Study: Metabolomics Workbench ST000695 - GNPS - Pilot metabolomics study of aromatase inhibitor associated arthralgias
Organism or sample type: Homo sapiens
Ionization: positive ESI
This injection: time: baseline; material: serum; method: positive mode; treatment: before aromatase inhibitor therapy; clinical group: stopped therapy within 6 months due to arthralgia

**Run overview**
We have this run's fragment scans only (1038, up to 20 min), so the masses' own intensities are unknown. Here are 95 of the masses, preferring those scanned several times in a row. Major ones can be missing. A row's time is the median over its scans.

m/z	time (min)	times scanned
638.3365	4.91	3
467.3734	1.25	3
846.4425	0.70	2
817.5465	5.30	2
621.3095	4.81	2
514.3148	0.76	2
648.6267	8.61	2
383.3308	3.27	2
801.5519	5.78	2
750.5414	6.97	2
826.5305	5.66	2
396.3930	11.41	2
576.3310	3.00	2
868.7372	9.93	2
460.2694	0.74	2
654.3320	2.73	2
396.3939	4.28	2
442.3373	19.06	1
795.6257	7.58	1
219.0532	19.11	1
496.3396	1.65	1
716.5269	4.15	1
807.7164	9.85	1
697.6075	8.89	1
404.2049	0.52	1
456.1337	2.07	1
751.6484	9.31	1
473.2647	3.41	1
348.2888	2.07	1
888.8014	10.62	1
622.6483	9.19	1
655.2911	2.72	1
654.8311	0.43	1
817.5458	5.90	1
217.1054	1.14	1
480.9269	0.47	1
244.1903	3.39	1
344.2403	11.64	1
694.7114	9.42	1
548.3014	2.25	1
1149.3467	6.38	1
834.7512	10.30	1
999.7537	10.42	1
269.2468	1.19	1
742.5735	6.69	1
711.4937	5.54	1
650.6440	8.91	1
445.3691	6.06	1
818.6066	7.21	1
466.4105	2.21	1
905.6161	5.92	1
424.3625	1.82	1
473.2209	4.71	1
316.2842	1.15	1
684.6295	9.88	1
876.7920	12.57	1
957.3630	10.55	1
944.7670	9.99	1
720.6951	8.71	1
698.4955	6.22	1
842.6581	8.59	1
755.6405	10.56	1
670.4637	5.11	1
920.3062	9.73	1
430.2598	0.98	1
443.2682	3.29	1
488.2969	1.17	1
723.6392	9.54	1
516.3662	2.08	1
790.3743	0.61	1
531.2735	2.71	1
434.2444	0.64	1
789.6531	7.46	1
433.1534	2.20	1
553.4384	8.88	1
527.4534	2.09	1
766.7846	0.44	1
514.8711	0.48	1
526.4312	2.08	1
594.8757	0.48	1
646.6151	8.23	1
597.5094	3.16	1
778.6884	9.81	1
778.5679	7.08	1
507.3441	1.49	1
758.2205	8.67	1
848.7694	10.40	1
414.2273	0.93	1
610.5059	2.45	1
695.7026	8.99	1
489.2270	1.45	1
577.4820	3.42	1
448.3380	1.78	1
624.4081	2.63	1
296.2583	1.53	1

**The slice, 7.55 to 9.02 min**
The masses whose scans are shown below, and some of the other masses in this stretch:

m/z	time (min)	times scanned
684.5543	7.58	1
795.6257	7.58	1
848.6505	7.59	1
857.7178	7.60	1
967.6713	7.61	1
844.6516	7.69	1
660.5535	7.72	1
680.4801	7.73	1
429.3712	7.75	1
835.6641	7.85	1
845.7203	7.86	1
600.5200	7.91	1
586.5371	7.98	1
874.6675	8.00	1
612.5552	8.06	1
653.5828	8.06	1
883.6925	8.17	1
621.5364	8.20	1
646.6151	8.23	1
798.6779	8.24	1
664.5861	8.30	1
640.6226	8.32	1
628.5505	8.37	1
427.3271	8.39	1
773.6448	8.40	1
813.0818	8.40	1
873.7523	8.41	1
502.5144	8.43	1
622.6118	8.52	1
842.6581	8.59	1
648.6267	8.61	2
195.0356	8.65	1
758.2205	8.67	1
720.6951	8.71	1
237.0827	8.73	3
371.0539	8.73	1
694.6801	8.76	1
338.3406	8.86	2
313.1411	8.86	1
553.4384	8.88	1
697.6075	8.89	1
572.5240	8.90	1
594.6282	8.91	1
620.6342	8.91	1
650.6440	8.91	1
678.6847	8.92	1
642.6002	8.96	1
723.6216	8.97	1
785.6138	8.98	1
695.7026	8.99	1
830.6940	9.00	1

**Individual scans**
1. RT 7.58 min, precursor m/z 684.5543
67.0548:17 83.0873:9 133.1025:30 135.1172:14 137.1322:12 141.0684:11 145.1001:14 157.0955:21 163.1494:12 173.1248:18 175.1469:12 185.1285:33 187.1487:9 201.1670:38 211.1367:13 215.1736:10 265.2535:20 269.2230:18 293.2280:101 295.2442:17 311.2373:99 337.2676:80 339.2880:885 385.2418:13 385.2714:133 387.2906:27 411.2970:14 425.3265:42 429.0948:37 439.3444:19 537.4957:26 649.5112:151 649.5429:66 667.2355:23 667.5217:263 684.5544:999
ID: The ion is C43H74NO5+. Likely class: Glycerolipids.
Peak formulas, by exact mass: 293.2280 C22H29+ | 311.2373 C22H31O+ | 339.2880 C21H39O3+ | 385.2714 C25H37O3+ | 425.3265 C25H45O5+ | 684.5544 C43H74NO5+ precursor

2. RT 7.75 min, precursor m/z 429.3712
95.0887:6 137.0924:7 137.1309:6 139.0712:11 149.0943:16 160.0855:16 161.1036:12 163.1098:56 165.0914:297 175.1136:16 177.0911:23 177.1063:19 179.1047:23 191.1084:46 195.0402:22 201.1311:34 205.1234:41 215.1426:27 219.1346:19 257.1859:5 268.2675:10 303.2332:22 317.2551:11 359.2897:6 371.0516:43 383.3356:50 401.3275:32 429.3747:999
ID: The ion is C29H49O2+.
Peak formulas, by exact mass: 165.0914 C10H13O2+ | 177.0911 C11H13O2+ | 205.1234 C13H17O2+ | 215.1426 C15H19O+ | 303.2332 C20H31O2+ | 429.3747 C29H49O2+ precursor

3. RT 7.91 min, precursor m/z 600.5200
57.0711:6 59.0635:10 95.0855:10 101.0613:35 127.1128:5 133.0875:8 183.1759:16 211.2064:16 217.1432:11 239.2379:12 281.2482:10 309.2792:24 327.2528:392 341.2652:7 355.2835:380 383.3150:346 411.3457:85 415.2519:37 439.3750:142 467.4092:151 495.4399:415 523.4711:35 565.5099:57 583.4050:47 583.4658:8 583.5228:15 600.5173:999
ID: [M+NH4]+ of TG 32:0, C35H66O6 (rule-based lipid annotation).
Peak formulas, by exact mass: 309.2792 C20H37O2+ | 327.2528 C19H35O4+ | 355.2835 C21H39O4+ | 383.3150 C23H43O4+ | 411.3457 C25H47O4+ | 439.3750 C27H51O4+ | 467.4092 C29H55O4+ | 495.4399 C31H59O4+ | 523.4711 C33H63O4+ (loss of C2H7NO2) | 600.5173 C35H70NO6+ precursor

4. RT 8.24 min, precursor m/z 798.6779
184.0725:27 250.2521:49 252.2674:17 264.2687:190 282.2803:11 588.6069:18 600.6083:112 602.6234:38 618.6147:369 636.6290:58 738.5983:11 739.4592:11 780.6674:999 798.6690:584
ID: Formula C47H91NO8 ([M+H]+), rings plus double bonds: 3. No structure assigned.
Peak formulas, by exact mass: 250.2521 C17H32N+ | 264.2687 C18H34N+ | 600.6083 C41H78NO+ | 618.6147 C41H80NO2+ | 636.6290 C41H82NO3+ | 780.6674 C47H90NO7+ (loss of H2O)

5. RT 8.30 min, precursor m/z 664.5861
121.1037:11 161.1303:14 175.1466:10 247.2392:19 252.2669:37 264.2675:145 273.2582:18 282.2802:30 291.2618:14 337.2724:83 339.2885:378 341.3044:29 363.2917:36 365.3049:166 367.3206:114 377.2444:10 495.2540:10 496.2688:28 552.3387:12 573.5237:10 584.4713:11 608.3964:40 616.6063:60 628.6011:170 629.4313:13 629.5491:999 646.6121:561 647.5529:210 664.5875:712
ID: The ion is C41H78NO5+.
Peak formulas, by exact mass: 264.2675 C18H34N+ | 337.2724 C21H37O3+ | 339.2885 C21H39O3+ | 365.3049 C23H41O3+ | 367.3206 C23H43O3+ | 629.5491 C41H73O4+ (loss of H2O + NH3) | 664.5875 C41H78NO5+ precursor

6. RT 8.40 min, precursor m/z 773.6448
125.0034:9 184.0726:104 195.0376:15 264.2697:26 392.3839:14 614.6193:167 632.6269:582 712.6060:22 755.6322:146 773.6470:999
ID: The ion is C44H90N2O6P+. Likely class: Organic phosphoric acids and derivatives.
Peak formulas, by exact mass: 184.0726 C5H15NO4P+ | 264.2697 C18H34N+ | 614.6193 C42H80NO+ | 773.6470 C44H90N2O6P+ precursor

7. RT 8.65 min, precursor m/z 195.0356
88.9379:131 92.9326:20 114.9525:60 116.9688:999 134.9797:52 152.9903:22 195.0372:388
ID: Reads as inorganic or metal-containing ion.

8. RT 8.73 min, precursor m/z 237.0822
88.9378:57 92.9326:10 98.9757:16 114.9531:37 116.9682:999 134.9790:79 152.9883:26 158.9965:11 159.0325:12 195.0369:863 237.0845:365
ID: Reads as inorganic or metal-containing ion.

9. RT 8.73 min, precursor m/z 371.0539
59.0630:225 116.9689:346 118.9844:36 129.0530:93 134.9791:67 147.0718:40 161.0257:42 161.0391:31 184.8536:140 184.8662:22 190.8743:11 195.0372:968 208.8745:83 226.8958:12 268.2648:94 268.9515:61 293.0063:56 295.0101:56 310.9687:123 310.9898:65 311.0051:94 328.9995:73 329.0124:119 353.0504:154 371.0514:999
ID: Reads as metal adduct ion. This scan alone may not settle the call.

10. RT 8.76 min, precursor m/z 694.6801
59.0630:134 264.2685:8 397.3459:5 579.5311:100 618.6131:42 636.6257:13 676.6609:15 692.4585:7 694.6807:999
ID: Reads as inorganic or metal-containing ion.

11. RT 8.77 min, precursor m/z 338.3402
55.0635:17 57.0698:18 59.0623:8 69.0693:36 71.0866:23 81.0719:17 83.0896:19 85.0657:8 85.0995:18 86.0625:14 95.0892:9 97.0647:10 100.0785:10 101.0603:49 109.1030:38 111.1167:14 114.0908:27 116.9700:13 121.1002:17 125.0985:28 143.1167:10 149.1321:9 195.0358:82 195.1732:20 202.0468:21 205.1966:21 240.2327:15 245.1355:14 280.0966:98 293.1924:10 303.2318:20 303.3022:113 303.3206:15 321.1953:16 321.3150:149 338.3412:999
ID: Likely the lipid FA 22:1 amide (C22H43NO, [M+H]+).

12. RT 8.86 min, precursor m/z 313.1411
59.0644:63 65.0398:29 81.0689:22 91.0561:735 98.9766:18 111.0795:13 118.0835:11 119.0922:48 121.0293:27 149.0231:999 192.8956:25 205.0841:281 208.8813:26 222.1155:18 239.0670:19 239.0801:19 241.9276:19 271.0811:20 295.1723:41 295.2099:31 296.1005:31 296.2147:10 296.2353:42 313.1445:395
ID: Ion formula probably C19H21O4+. This scan alone may not settle the call.

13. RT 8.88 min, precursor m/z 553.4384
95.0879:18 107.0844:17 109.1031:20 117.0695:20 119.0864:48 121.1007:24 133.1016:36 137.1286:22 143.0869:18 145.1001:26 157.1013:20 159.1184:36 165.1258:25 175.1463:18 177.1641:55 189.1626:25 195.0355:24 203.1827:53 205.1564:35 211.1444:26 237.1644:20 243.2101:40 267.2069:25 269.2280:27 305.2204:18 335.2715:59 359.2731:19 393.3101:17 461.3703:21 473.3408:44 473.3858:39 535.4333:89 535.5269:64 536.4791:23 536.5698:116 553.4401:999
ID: Ion formula probably C40H57O+.

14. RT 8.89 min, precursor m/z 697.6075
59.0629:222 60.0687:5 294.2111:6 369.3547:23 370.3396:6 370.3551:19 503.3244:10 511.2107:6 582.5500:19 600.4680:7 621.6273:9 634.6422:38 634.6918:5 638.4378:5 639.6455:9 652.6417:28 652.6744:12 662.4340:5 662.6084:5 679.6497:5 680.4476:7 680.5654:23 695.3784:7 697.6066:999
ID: Ion formula probably C41H81N2O6+. Another ion of the same compound would help confirm this.

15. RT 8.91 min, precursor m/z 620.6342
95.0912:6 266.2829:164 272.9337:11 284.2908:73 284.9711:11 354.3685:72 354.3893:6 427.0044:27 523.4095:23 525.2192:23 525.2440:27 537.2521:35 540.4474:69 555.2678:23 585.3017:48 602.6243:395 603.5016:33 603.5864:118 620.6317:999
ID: Losses from the precursor: H2O to 602.6243. Ranked ion formulas (unconfirmed): C41H82NO2+ 0.72. Assuming C41H82NO2+: fragment formulas: 602.6243 C41H80NO+, 266.2829 C18H36N+. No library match.

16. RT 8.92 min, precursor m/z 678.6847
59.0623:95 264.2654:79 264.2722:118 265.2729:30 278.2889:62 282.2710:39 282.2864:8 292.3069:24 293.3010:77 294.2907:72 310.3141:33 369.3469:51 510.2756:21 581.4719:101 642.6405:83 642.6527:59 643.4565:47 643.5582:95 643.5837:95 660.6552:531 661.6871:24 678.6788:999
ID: Reads as inorganic or metal-containing ion. This scan alone may not settle the call.

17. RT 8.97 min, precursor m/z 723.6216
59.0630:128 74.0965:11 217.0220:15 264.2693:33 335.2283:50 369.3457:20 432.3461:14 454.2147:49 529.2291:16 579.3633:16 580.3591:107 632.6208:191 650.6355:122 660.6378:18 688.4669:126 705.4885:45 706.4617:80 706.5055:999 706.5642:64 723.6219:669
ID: Ion formula probably C43H83N2O6+. Another ion of the same compound would help confirm this. Much of the strong signal is not assigned to this ion.

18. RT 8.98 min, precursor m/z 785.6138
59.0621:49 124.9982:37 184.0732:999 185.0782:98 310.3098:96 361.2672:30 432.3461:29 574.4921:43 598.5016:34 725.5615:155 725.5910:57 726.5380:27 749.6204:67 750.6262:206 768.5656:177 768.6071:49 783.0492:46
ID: Tentatively the lipid SM 39:3;O3 (C44H85N2O7P, [M+H]+).
Peak formulas, by exact mass: 184.0732 C5H15NO4P+ | 310.3098 C20H40NO+ | 725.5615 C41H78N2O6P+ (loss of C3H8O) | 725.5910 C42H82N2O5P+ (loss of C2H4O2)

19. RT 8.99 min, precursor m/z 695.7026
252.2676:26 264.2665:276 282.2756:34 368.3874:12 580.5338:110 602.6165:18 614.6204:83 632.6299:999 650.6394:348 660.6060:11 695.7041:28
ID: Ranked ion formulas (unconfirmed): C49H91O+ 0.24. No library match.

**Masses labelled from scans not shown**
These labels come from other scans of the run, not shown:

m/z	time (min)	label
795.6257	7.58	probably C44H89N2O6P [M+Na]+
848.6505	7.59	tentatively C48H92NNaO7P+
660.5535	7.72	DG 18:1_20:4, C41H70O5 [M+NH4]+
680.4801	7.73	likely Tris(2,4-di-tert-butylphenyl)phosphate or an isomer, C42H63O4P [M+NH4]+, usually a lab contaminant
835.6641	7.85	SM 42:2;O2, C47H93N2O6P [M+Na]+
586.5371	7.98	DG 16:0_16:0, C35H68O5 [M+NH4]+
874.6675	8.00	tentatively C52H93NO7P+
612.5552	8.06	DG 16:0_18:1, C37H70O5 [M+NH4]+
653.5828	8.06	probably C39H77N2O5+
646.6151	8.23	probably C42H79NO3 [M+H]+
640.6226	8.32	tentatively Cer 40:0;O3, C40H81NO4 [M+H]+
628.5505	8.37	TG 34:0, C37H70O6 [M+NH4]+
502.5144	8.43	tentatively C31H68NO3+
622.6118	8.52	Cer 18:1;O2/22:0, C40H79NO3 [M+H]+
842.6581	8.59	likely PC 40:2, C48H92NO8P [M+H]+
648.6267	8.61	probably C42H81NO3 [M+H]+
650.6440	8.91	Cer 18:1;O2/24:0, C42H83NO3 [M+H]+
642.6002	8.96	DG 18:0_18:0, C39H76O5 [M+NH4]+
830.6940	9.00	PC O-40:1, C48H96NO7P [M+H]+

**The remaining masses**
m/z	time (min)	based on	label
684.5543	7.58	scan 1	C43H74NO5+
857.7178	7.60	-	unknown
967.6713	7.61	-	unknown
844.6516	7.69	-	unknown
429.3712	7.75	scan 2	C29H49O2+
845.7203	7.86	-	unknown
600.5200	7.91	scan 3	TG 32:0, C35H66O6 [M+NH4]+
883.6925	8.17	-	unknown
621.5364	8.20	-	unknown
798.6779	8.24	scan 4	probably C47H91NO8 [M+H]+
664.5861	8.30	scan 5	C41H78NO5+
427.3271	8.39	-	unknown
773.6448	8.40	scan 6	C44H90N2O6P+
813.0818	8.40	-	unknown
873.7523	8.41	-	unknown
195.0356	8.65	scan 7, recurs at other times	probably an inorganic or metal-containing ion (perhaps background, or a peak's tail)
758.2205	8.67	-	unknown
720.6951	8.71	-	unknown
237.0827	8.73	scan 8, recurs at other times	probably an inorganic or metal-containing ion (perhaps background, or a peak's tail)
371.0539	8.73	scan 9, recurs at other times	probably a metal adduct ion (perhaps background, or a peak's tail)
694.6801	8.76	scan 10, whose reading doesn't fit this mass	unknown
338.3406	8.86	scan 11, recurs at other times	likely FA 22:1 amide, C22H43NO [M+H]+, usually a lab contaminant (perhaps background, or a peak's tail)
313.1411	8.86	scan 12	tentatively C19H21O4+
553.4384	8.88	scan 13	tentatively C40H57O+
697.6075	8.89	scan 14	tentatively C41H81N2O6+
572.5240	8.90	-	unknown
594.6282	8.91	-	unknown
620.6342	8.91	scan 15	unknown
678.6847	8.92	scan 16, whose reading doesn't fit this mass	unknown
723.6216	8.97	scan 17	tentatively C43H83N2O6+ (the spectrum may be mixed)
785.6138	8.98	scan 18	tentatively SM 39:3;O3, C44H85N2O7P [M+H]+
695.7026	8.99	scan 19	unknown